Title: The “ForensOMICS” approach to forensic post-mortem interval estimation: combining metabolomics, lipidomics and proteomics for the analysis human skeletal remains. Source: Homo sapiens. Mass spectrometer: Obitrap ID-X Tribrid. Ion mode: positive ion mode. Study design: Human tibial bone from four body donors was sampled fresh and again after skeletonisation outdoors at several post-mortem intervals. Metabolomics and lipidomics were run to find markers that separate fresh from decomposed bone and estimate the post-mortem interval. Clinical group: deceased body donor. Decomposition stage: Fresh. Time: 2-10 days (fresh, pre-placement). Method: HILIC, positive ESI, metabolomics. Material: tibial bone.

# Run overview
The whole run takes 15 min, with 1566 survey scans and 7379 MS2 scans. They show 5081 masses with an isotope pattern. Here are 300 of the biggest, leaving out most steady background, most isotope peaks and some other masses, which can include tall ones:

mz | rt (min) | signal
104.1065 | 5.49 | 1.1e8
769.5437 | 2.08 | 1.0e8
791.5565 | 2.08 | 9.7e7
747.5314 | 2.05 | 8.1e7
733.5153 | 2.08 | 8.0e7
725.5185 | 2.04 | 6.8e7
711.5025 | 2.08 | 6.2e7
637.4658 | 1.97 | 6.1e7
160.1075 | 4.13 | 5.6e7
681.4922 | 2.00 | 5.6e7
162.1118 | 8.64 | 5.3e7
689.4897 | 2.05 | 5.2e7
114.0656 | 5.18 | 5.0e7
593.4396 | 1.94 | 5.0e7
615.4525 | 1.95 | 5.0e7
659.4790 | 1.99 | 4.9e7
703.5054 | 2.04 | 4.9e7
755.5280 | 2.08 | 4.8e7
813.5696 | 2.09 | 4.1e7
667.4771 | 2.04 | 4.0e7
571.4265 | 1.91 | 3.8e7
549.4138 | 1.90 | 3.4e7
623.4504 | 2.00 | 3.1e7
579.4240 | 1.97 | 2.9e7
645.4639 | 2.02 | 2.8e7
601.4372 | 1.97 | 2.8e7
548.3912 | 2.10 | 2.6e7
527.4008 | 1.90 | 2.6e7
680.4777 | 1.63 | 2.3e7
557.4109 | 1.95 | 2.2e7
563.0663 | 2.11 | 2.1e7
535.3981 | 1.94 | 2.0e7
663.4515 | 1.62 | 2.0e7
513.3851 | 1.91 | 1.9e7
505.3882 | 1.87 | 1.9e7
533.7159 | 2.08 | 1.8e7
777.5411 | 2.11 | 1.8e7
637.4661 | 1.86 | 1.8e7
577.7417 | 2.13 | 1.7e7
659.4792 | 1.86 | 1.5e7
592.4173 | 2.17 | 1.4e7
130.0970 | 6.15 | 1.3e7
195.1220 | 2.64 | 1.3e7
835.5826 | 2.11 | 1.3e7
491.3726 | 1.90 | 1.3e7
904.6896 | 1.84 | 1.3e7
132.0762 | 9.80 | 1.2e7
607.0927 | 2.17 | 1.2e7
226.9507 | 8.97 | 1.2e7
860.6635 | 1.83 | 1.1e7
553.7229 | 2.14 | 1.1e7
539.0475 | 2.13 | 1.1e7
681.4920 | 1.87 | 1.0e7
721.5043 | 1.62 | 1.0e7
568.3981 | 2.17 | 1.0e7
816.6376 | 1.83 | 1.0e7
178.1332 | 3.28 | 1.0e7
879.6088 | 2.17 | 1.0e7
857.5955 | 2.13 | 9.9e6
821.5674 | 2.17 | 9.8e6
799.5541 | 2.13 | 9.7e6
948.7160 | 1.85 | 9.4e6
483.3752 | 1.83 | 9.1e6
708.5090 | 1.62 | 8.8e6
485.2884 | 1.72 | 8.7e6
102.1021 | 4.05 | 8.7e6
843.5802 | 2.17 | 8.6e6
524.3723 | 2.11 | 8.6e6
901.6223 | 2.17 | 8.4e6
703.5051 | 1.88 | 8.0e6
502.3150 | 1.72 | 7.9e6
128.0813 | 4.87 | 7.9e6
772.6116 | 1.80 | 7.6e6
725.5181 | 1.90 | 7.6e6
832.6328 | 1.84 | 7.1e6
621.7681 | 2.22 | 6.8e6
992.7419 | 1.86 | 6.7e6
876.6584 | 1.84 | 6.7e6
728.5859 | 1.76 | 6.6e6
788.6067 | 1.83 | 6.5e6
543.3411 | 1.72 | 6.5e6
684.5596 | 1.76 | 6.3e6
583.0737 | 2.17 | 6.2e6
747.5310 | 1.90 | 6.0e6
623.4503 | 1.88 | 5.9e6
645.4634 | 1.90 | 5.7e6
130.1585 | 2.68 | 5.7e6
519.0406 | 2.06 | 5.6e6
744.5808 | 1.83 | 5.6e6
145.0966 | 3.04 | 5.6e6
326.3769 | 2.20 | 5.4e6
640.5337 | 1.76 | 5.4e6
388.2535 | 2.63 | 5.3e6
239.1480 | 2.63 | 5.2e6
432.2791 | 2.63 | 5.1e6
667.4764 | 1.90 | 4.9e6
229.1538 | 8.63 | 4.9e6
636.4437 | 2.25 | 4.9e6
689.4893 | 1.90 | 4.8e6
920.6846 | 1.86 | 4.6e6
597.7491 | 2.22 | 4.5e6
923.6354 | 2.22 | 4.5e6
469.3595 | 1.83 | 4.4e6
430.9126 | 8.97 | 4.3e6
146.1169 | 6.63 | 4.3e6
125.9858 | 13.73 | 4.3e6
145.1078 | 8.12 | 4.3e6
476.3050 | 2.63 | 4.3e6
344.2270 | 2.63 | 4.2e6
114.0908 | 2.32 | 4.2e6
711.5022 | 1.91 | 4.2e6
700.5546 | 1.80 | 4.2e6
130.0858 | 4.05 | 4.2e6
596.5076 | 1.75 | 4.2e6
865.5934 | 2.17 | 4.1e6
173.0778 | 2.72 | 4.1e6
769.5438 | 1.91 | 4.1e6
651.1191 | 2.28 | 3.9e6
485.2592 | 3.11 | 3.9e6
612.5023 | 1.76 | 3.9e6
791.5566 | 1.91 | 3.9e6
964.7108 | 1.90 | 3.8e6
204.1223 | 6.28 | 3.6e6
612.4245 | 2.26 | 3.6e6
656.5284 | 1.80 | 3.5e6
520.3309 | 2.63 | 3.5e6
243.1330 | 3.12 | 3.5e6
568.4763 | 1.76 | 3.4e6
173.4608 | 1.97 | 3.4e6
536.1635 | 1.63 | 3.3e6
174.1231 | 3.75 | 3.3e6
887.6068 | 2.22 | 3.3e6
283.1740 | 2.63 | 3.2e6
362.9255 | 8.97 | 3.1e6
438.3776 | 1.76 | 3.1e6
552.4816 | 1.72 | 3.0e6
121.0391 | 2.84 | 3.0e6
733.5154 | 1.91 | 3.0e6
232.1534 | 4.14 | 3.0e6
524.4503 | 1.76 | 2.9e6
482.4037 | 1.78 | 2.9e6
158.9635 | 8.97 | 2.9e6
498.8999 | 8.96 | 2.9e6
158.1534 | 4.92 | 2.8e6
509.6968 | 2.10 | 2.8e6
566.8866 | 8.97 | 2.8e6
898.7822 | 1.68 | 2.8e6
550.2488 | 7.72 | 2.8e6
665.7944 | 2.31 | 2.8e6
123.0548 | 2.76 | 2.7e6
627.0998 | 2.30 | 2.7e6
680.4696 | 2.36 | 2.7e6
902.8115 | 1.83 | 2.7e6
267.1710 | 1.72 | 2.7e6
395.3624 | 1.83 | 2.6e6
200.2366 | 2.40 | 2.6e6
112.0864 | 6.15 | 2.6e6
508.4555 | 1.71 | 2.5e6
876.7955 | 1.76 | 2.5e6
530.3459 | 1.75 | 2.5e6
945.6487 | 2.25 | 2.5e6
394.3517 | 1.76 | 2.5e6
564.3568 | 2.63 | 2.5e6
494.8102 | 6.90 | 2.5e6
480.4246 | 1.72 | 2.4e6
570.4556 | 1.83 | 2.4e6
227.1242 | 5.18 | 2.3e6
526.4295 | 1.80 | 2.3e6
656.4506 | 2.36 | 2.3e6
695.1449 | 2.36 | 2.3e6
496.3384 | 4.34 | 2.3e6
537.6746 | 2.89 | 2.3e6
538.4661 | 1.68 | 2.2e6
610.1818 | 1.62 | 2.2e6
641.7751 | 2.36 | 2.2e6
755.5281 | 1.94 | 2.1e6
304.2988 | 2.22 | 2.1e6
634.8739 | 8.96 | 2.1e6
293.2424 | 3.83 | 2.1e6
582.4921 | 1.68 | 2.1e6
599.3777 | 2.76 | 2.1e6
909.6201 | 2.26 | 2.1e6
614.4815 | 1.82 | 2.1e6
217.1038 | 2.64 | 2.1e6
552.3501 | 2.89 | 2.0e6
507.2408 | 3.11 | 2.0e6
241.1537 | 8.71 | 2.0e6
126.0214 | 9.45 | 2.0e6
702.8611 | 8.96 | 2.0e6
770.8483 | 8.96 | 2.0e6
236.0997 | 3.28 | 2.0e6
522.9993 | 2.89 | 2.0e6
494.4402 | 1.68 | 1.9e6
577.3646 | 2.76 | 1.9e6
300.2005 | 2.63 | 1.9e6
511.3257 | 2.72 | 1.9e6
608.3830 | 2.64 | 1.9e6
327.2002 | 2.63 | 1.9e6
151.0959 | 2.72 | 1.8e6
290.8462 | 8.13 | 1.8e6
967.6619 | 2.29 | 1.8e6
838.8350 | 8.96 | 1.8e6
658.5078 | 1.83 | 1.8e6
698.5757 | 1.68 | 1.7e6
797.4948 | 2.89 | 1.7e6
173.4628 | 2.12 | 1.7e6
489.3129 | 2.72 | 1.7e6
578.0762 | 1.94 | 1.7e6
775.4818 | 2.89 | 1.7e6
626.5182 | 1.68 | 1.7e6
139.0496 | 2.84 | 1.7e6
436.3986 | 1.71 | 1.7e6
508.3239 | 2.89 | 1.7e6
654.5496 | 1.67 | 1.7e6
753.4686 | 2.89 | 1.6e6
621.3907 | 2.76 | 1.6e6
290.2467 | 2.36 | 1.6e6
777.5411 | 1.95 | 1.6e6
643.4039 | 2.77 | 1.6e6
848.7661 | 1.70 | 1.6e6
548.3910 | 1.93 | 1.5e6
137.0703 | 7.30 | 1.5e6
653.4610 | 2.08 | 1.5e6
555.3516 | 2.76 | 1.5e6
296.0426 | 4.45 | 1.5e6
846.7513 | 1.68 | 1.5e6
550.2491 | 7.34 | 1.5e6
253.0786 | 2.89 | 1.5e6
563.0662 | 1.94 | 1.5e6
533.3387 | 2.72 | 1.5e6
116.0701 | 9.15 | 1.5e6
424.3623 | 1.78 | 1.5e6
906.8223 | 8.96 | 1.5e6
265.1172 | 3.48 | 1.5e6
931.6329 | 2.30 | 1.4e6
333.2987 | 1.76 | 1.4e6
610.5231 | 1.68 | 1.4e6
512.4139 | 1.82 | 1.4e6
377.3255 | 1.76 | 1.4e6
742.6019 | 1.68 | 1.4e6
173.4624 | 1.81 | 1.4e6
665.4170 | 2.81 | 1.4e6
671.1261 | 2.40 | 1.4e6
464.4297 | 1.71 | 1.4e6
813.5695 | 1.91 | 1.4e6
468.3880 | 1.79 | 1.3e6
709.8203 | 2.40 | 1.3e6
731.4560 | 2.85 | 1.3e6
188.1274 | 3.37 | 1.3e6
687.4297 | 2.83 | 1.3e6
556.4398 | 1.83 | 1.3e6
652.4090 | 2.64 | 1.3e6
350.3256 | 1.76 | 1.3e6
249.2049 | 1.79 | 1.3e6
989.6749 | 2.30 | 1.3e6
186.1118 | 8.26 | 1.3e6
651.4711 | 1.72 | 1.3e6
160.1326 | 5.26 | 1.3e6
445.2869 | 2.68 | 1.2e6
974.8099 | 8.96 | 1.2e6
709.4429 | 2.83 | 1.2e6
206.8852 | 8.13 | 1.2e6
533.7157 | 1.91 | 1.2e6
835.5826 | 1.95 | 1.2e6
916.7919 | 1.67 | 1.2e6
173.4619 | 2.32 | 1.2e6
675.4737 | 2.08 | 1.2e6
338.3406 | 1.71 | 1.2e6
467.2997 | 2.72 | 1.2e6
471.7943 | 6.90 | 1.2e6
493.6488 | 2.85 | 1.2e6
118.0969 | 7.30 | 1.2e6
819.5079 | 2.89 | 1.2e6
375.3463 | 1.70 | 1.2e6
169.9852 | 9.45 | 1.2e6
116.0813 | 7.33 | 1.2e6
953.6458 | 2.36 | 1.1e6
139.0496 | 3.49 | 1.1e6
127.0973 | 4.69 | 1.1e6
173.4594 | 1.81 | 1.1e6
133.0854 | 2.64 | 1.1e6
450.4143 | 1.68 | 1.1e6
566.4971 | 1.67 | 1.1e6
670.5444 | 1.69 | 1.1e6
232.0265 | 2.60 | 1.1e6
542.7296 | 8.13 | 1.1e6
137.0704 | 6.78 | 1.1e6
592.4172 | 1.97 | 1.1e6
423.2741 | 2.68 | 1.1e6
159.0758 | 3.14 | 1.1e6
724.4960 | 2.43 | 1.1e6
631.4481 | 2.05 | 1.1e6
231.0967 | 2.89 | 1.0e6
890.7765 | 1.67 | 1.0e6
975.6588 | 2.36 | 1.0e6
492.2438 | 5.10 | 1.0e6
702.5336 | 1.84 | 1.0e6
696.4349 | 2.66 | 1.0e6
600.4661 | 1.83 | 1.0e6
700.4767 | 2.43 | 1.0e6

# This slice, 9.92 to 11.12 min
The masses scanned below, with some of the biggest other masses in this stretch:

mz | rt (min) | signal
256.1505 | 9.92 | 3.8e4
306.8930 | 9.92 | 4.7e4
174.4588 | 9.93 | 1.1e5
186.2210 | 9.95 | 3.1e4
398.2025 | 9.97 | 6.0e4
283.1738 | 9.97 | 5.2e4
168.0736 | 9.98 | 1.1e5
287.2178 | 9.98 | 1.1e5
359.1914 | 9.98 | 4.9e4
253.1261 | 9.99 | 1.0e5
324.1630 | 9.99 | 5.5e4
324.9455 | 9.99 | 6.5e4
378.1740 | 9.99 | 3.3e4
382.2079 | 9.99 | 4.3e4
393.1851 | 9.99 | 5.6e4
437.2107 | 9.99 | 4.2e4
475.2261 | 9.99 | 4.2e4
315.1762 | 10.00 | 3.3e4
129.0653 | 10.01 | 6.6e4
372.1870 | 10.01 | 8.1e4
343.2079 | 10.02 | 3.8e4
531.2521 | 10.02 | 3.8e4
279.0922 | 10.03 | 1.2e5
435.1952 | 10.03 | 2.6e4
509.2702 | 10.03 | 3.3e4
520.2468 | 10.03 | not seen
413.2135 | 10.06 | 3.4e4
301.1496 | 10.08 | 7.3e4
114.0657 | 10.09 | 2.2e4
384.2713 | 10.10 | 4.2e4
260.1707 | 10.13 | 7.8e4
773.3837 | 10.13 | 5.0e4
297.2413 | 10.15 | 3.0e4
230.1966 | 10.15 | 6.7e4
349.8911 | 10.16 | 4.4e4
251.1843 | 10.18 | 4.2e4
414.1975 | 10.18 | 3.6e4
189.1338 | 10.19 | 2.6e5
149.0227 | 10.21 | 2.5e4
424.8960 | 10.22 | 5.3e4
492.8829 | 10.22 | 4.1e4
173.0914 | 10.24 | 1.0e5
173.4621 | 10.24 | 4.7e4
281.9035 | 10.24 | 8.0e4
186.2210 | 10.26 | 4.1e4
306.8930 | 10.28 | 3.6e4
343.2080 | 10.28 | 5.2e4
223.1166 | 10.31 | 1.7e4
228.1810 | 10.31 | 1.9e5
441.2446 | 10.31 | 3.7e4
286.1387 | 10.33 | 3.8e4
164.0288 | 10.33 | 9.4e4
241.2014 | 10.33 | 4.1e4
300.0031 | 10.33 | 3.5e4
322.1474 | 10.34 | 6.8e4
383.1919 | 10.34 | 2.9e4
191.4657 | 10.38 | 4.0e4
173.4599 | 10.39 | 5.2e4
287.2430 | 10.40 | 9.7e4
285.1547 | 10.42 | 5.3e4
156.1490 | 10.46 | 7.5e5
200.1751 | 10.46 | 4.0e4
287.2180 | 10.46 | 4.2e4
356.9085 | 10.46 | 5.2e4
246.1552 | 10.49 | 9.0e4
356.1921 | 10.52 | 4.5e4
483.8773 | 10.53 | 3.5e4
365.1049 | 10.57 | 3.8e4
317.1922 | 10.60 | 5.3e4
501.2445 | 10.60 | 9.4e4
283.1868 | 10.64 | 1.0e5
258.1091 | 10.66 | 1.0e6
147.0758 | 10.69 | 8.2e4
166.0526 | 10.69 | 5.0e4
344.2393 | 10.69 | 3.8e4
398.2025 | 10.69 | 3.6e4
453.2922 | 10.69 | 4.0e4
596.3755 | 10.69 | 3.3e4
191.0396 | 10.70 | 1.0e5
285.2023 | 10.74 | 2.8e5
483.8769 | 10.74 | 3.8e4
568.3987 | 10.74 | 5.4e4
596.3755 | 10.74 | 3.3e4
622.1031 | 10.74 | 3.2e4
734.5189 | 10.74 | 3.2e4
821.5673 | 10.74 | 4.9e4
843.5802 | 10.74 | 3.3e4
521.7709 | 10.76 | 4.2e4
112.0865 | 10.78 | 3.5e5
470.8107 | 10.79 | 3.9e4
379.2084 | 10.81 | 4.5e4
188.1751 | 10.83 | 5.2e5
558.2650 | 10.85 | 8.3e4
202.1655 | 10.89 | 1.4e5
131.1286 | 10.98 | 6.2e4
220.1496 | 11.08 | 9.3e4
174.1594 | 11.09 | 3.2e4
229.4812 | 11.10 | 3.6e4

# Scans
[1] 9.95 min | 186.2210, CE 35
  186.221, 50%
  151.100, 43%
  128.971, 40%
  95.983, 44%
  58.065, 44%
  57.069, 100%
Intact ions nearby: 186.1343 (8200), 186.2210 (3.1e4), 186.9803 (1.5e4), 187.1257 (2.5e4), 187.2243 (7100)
Ion formula C12H28N+; adduct and structure open. Estimated probability 1.00. Class: Organonitrogen compounds.
Annotated peaks:
  186.221 = C12H28N+ precursor
  58.065 = C3H8N+
  57.069 = C4H9+

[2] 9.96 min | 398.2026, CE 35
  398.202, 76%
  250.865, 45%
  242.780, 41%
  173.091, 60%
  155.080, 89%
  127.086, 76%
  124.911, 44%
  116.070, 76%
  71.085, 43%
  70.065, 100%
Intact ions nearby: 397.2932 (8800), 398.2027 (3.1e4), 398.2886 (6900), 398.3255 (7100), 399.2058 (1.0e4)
Ion formula probably C17H28N5O6+. Estimated probability 0.51.
Annotated peaks:
  398.202 = C17H28N5O6+ precursor
  173.091 = C7H13N2O3+
  155.080 = C7H11N2O2+
  127.086 = C6H11N2O+
  116.070 = C5H10NO2+
  71.085 = C5H11+
  70.065 = C4H8N+
Structure candidates for C17H27N5O6 [M+H]+, most likely first:
  0.34 CC(NC(=O)C1CCCN1C(=O)CN)C(=O)NCC(=O)N1CCCC1C(=O)O
  0.66 none of these

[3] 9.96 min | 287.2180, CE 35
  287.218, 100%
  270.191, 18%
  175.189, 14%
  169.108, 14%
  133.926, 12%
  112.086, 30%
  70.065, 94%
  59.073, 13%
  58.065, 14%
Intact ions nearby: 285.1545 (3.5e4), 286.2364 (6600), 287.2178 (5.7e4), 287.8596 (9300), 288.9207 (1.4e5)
Likely formula C12H26N6O2 ([M+H]+, ion C12H27N6O2+). Estimated probability 0.90. Class: Carboxylic acids and derivatives.
Annotated peaks:
  287.218 = C12H27N6O2+ precursor
  270.191 = C12H24N5O2+
  169.108 = C7H13N4O+
  112.086 = C5H10N3+
  70.065 = C4H8N+
  58.065 = C3H8N+
Structure candidates for C12H26N6O2 [M+H]+, most likely first:
  0.13 CC(C)CNC(=O)CNC(=O)C(N)CCCN=C(N)N (in silico)
  0.87 none of these

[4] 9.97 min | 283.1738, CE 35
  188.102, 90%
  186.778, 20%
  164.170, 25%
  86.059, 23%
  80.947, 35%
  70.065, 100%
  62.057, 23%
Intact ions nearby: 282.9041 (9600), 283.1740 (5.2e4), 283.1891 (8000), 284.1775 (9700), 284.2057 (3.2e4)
Formula: undetermined. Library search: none.

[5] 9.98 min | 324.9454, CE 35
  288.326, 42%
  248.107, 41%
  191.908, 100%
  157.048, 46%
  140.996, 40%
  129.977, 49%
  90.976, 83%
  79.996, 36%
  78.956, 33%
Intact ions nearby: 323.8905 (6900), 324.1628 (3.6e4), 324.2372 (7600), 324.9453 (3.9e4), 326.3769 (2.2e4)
Reads as inorganic or metal-containing ion. A better scan would help confirm this. Estimated probability 0.78.

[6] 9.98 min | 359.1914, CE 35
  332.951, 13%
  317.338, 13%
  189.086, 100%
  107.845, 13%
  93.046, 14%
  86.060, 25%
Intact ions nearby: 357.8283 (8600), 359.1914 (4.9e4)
Likely formula C15H26N4O6 ([M+H]+, ion C15H27N4O6+). Estimated probability 0.93. Class: Carboxylic acids and derivatives. A better scan would help confirm this.
Annotated peaks:
  189.086 = C7H13N2O4+
  86.060 = C4H8NO+
Structure candidates for C15H26N4O6 [M+H]+, most likely first:
  0.09 CC(C)CC(NC(=O)CN)C(=O)N1CC(O)CC1C(=O)NCC(=O)O (in silico)
  0.04 CCC(C)C(NC(=O)CN)C(=O)N1CC(O)CC1C(=O)NCC(=O)O (in silico)
  0.87 none of these

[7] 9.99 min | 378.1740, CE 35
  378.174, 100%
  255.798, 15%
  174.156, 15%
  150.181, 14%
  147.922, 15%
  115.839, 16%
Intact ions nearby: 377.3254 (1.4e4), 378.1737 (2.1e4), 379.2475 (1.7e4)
Ion formula probably C15H25N5NaO5+. This ion alone may not settle the call.

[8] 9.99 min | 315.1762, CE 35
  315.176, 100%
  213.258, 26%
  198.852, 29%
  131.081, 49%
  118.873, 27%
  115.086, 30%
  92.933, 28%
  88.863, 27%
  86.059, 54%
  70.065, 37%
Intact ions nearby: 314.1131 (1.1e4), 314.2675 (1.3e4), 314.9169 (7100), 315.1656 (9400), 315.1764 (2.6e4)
Likely formula C12H22N6O4 ([M+H]+, ion C12H23N6O4+). Estimated probability 0.83. Class: Carboxylic acids and derivatives. A better scan would help confirm this.
Annotated peaks:
  315.176 = C12H23N6O4+ precursor
  131.081 = C5H11N2O2+
  115.086 = C5H11N2O+
  86.059 = C4H8NO+
  70.065 = C4H8N+
Structure candidates for C12H22N6O4 [M+H]+, most likely first:
  0.16 N=C(N)NCCCC(NC=O)C(=O)N1CC(O)CC1C(N)=O (in silico)
  0.84 none of these

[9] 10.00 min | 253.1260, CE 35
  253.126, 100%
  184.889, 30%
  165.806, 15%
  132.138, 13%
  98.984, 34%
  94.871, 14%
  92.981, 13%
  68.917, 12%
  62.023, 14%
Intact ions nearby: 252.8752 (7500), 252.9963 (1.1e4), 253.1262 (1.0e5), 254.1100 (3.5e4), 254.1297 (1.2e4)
Ion formula probably C9H18N4NaO3+. This ion alone may not settle the call. Estimated probability 0.75.
Annotated peaks:
  253.126 = C9H18N4NaO3+ precursor
  132.138 = C7H18NO+
  62.023 = CH4NO2+

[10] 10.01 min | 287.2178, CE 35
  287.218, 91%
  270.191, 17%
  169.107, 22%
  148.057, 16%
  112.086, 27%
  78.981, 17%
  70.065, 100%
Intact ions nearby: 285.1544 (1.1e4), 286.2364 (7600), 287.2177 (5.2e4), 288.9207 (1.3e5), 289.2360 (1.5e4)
Likely formula C12H26N6O2 ([M+H]+, ion C12H27N6O2+). Estimated probability 0.91. Class: Carboxylic acids and derivatives.
Annotated peaks:
  287.218 = C12H27N6O2+ precursor
  270.191 = C12H24N5O2+
  169.107 = C7H13N4O+
  112.086 = C5H10N3+
  70.065 = C4H8N+
Structure candidates for C12H26N6O2 [M+H]+, most likely first:
  0.13 CC(C)CNC(=O)CNC(=O)C(N)CCCN=C(N)N (in silico)
  0.87 none of these

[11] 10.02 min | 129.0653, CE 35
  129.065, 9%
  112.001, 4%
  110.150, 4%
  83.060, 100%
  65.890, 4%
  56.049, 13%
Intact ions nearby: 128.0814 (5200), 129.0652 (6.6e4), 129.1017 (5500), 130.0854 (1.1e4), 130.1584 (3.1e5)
Likely formula C5H8N2O2 ([M+H]+, ion C5H9N2O2+). Estimated probability 0.82. Class: Carboxylic acids and derivatives.
Annotated peaks:
  129.065 = C5H9N2O2+ precursor
  83.060 = C4H7N2+
  56.049 = C3H6N+

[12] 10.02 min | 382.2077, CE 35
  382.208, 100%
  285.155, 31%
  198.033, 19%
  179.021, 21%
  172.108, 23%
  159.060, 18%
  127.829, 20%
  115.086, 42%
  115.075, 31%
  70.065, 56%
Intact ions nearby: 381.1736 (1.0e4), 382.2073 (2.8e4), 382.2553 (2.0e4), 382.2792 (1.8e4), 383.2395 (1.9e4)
Ion formula probably C17H28N5O5+. A better scan would help confirm this. Estimated probability 0.73. The spectrum may be mixed.
Annotated peaks:
  382.208 = C17H28N5O5+ precursor
  285.155 = C12H21N4O4+
  179.021 = C8H5NO4+•
  172.108 = C7H14N3O2+
  115.086 = C5H11N2O+
  115.075 = C6H11O2+
  70.065 = C4H8N+
Structure candidates for C17H27N5O5 [M+H]+, most likely first:
  0.10 NC(=O)C1CCCN1C(=O)CNC(=O)C1CC(O)CN1C(=O)C1CCCN1 (in silico)
  0.90 none of these

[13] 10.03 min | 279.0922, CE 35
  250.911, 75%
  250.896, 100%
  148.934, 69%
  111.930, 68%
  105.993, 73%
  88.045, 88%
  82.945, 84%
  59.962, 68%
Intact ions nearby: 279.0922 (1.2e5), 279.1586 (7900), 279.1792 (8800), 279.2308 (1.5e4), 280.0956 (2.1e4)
Ion formula probably C18H16OP+. Some main peaks are unassigned, so the spectrum may be mixed.

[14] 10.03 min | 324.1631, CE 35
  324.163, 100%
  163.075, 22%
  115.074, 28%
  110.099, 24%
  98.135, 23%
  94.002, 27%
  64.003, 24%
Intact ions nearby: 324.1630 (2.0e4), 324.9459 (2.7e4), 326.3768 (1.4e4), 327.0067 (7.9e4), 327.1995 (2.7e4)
Ion formula probably C12H23N5NaO4+. This ion alone may not settle the call. Estimated probability 0.52.
Annotated peaks:
  324.163 = C12H23N5NaO4+ precursor
  115.074 = C6H11O2+
  94.002 = C3N3O+

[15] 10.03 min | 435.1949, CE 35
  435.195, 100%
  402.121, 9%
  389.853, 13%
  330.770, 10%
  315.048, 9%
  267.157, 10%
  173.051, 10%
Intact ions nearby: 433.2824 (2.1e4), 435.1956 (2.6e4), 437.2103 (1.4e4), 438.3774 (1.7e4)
Ion formula probably C17H28N6NaO6+. This ion alone may not settle the call.

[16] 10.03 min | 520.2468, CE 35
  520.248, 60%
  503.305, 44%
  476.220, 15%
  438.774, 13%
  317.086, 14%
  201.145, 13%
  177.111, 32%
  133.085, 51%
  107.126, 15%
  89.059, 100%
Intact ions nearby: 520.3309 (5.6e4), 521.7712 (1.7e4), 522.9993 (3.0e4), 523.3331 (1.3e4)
Formula: undetermined. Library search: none.

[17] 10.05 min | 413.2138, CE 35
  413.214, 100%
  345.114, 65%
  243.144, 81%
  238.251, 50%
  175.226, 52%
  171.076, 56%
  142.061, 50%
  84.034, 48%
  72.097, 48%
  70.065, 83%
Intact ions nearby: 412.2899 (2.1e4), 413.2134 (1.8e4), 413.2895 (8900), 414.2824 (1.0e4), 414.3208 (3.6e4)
Ion formula probably C17H29N6O6+. A better scan would help confirm this. Some main peaks are unassigned, so the spectrum may be mixed.

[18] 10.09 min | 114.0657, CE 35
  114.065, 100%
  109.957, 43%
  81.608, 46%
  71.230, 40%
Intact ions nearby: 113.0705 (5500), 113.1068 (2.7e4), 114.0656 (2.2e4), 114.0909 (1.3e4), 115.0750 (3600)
Ion formula probably C4H8N3O+. A better scan would help confirm this.

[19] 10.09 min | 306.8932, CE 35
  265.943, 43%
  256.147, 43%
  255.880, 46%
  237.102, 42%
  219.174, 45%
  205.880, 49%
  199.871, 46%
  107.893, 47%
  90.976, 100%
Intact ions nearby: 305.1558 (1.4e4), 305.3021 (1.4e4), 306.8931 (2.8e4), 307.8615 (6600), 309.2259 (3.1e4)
Reads as inorganic or metal-containing ion. Estimated probability 0.65.

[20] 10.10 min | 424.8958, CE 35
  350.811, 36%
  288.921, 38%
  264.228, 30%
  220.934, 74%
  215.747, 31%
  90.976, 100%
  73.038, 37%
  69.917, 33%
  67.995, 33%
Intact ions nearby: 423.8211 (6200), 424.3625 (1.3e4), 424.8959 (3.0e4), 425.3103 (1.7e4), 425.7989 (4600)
Reads as inorganic or metal-containing ion. Estimated probability 0.65. The spectrum may be mixed.

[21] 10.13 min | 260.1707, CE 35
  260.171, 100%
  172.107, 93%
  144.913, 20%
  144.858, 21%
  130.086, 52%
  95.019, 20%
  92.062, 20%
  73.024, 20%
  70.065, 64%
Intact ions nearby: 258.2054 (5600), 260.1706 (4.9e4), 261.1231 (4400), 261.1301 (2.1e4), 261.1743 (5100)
Likely formula C10H21N5O3 ([M+H]+, ion C10H22N5O3+). Estimated probability 0.81. Class: Carboxylic acids and derivatives.
Annotated peaks:
  260.171 = C10H22N5O3+ precursor
  172.107 = C7H14N3O2+
  130.086 = C6H12NO2+
  92.062 = C7H8+•
  70.065 = C4H8N+

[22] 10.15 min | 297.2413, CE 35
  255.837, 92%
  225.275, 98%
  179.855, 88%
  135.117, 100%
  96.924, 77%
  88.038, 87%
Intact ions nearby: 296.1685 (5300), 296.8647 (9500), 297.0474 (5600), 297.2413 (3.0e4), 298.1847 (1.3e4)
Ion formula C18H33O3+; adduct and structure open. A better scan would help confirm this. Some main peaks are unassigned, so the spectrum may be mixed.

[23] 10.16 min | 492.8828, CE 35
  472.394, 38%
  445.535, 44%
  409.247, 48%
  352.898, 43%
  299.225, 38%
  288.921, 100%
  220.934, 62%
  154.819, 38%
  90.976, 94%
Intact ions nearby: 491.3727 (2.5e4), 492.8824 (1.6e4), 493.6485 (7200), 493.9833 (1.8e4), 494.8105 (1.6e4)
Reads as inorganic or metal-containing ion. Estimated probability 0.65.

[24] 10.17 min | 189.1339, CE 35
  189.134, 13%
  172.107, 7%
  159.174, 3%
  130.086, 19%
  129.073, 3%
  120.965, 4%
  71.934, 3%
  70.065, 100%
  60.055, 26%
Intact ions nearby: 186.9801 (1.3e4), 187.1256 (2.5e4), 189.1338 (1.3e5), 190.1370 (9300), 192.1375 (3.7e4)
Likely Arginine methyl ester, COC(=O)C(N)CCCN=C(N)N or a close isomer (C7H16N4O2, [M+H]+). Estimated probability 0.82. Class: Carboxylic acids and derivatives.
Annotated peaks:
  189.134 = C7H17N4O2+ precursor
  172.107 = C7H14N3O2+
  130.086 = C6H12NO2+
  70.065 = C4H8N+

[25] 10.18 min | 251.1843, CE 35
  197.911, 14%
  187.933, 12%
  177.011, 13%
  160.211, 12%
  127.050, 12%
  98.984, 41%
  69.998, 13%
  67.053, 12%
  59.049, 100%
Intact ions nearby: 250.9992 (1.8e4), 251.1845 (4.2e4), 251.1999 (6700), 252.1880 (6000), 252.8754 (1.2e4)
Ion formula C12H27O5+; adduct and structure open. A better scan would help confirm this. Some main peaks are unassigned, so the spectrum may be mixed.

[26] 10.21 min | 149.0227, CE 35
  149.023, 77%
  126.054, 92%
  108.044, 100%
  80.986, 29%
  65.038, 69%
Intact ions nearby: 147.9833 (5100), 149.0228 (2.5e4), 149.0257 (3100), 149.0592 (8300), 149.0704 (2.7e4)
Ion formula C8H5O3+; adduct and structure open. A better scan would help confirm this. The spectrum may be mixed.

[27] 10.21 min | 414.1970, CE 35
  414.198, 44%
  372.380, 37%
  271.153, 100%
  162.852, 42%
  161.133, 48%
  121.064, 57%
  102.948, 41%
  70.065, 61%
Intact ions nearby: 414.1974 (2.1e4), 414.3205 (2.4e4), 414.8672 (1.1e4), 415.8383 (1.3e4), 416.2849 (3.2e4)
Likely formula C17H27N5O7 ([M+H]+, ion C17H28N5O7+). Estimated probability 0.92. Class: Polypeptides. A better scan would help confirm this. The spectrum may be mixed.
Annotated peaks:
  414.198 = C17H28N5O7+ precursor
  121.064 = C8H9O+
  70.065 = C4H8N+
Structure candidates for C17H27N5O7 [M+H]+, most likely first:
  0.15 CC(NC(=O)C1CCCN1C(=O)CNC(=O)C1CC(O)CN1)C(=O)NCC(=O)O (in silico)
  0.85 none of these

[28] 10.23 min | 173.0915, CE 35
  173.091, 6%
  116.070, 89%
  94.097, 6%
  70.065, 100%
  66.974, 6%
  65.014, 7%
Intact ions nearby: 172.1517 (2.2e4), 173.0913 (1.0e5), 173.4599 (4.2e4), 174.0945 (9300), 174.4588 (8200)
Likely Glycyl-L-proline, NCC(=O)N1CCCC1C(=O)O or a close isomer (C7H12N2O3, [M+H]+). Estimated probability 0.72. Class: Carboxylic acids and derivatives.
Annotated peaks:
  173.091 = C7H13N2O3+ precursor
  116.070 = C5H10NO2+
  70.065 = C4H8N+

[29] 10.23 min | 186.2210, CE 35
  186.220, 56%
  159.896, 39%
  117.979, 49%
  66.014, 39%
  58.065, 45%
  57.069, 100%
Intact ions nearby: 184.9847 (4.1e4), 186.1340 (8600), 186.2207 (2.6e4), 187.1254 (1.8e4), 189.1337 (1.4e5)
Ion formula C12H28N+; adduct and structure open. Estimated probability 1.00. Class: Organonitrogen compounds.
Annotated peaks:
  186.220 = C12H28N+ precursor
  58.065 = C3H8N+
  57.069 = C4H9+

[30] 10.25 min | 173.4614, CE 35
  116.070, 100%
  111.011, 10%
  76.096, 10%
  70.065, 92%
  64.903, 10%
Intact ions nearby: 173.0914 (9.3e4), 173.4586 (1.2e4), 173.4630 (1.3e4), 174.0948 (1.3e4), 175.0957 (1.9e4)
Formula: undetermined. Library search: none. The spectrum may be mixed.

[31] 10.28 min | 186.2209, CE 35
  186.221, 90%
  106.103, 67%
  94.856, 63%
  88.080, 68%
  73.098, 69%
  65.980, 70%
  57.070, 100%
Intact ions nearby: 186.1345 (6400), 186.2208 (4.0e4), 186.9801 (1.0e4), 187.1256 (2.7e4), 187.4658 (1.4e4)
Ion formula probably C12H28N+. Some main peaks are unassigned, so the spectrum may be mixed.

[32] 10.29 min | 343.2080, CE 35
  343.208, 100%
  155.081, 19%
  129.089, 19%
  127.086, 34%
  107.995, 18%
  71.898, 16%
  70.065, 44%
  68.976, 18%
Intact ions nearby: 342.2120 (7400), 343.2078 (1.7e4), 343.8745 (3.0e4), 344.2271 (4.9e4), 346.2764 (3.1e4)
Likely formula C14H26N6O4 ([M+H]+, ion C14H27N6O4+). A better scan would help confirm this. Estimated probability 0.77.
Annotated peaks:
  343.208 = C14H27N6O4+ precursor
  155.081 = C7H11N2O2+
  127.086 = C6H11N2O+
  107.995 = C4N2O2+•
  70.065 = C4H8N+

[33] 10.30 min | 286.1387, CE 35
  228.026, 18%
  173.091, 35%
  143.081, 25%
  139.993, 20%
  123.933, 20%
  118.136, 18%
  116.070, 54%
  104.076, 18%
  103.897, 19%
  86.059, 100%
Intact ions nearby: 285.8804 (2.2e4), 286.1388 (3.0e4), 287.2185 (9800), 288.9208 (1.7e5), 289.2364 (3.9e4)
Likely formula C12H19N3O5 ([M+H]+, ion C12H20N3O5+). Estimated probability 0.88.
Annotated peaks:
  173.091 = C7H13N2O3+
  143.081 = C6H11N2O2+
  116.070 = C5H10NO2+
  86.059 = C4H8NO+
Structure candidates for C12H19N3O5 [M+H]+, most likely first:
  0.30 NCC(=O)N1CC(O)CC1C(=O)N1CCCC1C(=O)O
  0.14 O=C(NCC(=O)N1CCCC1C(=O)O)C1CC(O)CN1 (in silico)
  0.56 none of these

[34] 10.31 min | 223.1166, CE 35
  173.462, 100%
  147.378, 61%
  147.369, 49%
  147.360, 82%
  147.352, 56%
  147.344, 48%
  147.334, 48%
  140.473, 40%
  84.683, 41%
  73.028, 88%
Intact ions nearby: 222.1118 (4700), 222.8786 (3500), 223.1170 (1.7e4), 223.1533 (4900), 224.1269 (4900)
Ion formula probably C9H19O6+. A better scan would help confirm this. Some main peaks are unassigned, so the spectrum may be mixed.

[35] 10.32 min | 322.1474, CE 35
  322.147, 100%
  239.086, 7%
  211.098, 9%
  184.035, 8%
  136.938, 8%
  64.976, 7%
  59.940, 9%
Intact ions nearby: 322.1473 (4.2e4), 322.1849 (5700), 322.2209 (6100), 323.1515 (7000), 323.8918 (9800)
Ion formula probably C12H21N5NaO4+. A better scan would help confirm this.

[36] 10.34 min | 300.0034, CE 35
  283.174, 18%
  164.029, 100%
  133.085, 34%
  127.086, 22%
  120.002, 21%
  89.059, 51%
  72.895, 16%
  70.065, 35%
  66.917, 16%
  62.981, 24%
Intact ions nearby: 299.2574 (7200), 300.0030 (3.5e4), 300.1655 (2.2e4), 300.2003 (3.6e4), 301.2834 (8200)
Formula: undetermined. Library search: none. The spectrum may be mixed.

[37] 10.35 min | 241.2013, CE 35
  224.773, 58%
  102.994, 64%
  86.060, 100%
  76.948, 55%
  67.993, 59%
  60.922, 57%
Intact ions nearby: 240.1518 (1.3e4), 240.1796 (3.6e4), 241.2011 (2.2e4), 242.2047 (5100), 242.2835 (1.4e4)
Ion formula C12H25N4O+; adduct and structure open. A better scan would help confirm this. Some main peaks are unassigned, so the spectrum may be mixed.

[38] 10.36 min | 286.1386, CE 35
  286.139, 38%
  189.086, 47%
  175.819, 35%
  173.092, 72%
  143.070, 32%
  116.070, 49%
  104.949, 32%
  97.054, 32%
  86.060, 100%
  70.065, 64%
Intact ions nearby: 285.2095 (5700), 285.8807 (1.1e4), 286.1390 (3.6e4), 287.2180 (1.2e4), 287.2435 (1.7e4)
Likely formula C12H19N3O5 ([M+H]+, ion C12H20N3O5+). Estimated probability 0.92. Class: Carboxylic acids and derivatives.
Annotated peaks:
  286.139 = C12H20N3O5+ precursor
  189.086 = C7H13N2O4+
  173.092 = C7H13N2O3+
  143.070 = C7H11O3+
  116.070 = C5H10NO2+
  86.060 = C4H8NO+
  70.065 = C4H8N+
Structure candidates for C12H19N3O5 [M+H]+, most likely first:
  0.22 O=C(NCC(=O)N1CCCC1C(=O)O)C1CC(O)CN1 (in silico)
  0.78 none of these

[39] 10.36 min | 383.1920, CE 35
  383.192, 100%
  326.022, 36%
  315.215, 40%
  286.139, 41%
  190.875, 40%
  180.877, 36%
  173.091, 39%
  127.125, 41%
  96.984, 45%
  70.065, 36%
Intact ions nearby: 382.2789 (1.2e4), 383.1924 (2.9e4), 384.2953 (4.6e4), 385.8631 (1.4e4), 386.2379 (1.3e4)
Ion formula C17H27N4O6+; adduct and structure open. A better scan would help confirm this. Some main peaks are unassigned, so the spectrum may be mixed.

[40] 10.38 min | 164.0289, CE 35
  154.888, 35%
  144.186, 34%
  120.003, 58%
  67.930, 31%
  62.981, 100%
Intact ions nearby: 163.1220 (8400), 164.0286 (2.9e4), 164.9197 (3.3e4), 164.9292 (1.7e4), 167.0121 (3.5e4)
Reads as inorganic or metal-containing ion. Estimated probability 0.65.

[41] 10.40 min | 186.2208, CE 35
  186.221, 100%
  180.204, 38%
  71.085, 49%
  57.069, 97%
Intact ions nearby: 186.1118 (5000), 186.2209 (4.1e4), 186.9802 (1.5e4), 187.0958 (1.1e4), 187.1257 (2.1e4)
Ion formula C12H28N+; adduct and structure open. Estimated probability 1.00. Class: Organonitrogen compounds.
Annotated peaks:
  186.221 = C12H28N+ precursor
  71.085 = C5H11+
  57.069 = C4H9+

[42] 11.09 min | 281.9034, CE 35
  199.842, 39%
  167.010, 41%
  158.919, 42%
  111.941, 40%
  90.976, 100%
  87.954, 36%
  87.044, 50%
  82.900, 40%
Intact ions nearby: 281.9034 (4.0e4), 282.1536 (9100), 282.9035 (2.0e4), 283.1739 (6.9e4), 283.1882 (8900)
Reads as inorganic or metal-containing ion. Estimated probability 0.65.

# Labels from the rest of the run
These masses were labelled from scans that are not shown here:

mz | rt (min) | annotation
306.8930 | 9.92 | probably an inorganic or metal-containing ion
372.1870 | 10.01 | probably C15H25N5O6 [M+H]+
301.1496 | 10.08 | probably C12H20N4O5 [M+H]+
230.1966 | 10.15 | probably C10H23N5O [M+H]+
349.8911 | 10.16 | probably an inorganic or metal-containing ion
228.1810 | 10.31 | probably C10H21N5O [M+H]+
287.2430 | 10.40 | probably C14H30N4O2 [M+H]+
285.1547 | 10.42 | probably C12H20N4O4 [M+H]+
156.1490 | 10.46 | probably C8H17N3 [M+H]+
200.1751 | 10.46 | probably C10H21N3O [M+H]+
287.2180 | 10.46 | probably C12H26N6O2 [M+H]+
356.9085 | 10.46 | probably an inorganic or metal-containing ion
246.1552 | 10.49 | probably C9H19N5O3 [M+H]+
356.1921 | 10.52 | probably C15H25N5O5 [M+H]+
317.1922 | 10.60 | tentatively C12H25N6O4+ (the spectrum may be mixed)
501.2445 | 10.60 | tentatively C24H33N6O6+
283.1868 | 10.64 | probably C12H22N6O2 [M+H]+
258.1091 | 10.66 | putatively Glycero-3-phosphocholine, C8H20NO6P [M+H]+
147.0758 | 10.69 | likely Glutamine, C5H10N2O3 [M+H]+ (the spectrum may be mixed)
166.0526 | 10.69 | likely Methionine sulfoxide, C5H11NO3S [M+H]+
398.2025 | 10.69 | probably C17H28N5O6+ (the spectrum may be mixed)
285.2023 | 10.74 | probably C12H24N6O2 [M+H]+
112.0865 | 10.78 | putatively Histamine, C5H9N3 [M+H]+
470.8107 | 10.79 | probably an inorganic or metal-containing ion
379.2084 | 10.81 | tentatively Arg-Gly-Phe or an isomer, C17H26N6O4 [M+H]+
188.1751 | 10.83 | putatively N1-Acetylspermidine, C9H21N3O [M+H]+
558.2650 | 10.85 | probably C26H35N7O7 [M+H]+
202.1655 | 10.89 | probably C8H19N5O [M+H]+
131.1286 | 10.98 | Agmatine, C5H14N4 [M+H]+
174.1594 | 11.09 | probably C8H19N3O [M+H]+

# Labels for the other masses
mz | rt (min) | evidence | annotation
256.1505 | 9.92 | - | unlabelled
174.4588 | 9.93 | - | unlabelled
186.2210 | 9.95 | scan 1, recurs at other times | C12H28N+ (perhaps background, or a peak's tail)
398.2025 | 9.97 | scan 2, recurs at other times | tentatively C17H28N5O6+ (perhaps background, or a peak's tail)
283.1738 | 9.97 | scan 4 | unlabelled
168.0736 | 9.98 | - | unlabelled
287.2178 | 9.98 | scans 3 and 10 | probably C12H26N6O2 [M+H]+
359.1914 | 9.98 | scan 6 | probably C15H26N4O6 [M+H]+
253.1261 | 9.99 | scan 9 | tentatively C9H18N4NaO3+
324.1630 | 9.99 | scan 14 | tentatively C12H23N5NaO4+
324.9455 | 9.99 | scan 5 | probably an inorganic or metal-containing ion
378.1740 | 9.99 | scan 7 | tentatively C15H25N5NaO5+
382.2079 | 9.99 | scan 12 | tentatively C17H28N5O5+ (the spectrum may be mixed)
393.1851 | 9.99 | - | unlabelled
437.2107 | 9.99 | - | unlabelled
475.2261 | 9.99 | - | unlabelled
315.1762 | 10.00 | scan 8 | probably C12H22N6O4 [M+H]+
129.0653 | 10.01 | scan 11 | probably C5H8N2O2 [M+H]+
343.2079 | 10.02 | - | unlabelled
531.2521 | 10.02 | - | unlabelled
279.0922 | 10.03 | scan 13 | tentatively C18H16OP+ (the spectrum may be mixed)
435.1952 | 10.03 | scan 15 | tentatively C17H28N6NaO6+
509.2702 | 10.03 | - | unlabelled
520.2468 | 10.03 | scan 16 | unlabelled
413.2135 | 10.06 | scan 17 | tentatively C17H29N6O6+ (the spectrum may be mixed)
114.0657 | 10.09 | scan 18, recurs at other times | tentatively C4H8N3O+ (perhaps background, or a peak's tail)
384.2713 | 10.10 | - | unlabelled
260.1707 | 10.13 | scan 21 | probably C10H21N5O3 [M+H]+
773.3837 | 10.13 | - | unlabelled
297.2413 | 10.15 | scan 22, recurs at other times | probably C18H33O3+ (the spectrum may be mixed) (perhaps background, or a peak's tail)
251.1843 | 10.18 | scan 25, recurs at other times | probably C12H27O5+ (the spectrum may be mixed) (perhaps background, or a peak's tail)
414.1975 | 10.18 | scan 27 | probably C17H27N5O7 [M+H]+ (the spectrum may be mixed)
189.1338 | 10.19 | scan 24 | likely Arginine methyl ester or an isomer, C7H16N4O2 [M+H]+
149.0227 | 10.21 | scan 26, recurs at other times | probably C8H5O3+ (the spectrum may be mixed) (perhaps background, or a peak's tail)
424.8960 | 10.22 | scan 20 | probably an inorganic or metal-containing ion
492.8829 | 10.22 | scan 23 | probably an inorganic or metal-containing ion
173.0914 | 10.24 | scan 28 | likely Glycyl-L-proline or an isomer, C7H12N2O3 [M+H]+
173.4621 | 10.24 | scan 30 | unlabelled
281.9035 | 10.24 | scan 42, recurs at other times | probably an inorganic or metal-containing ion (perhaps background, or a peak's tail)
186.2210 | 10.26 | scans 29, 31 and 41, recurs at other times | C12H28N+ (perhaps background, or a peak's tail)
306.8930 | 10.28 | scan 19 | probably an inorganic or metal-containing ion
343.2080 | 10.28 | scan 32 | probably C14H26N6O4 [M+H]+
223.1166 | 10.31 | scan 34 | tentatively C9H19O6+ (the spectrum may be mixed)
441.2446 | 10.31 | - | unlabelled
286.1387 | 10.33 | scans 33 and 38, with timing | C12H20N3O5+, probably an in-source fragment of the molecule that gives 383.1919 (C17H27N4O6+)
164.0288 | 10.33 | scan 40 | probably an inorganic or metal-containing ion
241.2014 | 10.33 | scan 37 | probably C12H25N4O+ (the spectrum may be mixed)
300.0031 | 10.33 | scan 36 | unlabelled
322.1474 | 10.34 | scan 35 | tentatively C12H21N5NaO4+
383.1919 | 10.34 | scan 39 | probably C17H27N4O6+ (the spectrum may be mixed)
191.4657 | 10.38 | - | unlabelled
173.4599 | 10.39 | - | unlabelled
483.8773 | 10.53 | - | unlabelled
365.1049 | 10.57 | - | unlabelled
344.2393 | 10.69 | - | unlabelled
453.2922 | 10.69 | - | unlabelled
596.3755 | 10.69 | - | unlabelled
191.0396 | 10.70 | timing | probably [M+2Na-H]+ of the molecule that gives 147.0758 (likely Glutamine)
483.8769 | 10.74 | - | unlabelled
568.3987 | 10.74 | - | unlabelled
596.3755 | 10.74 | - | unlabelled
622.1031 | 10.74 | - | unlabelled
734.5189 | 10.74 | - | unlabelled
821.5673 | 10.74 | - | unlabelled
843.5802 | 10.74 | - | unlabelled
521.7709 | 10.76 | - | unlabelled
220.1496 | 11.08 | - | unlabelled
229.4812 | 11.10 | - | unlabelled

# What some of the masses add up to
- At 10.69 min, 2 masses probably come from one molecule, likely Glutamine (C5H10N2O3): 147.0758 [M+H]+ and 191.0396 [M+2Na-H]+.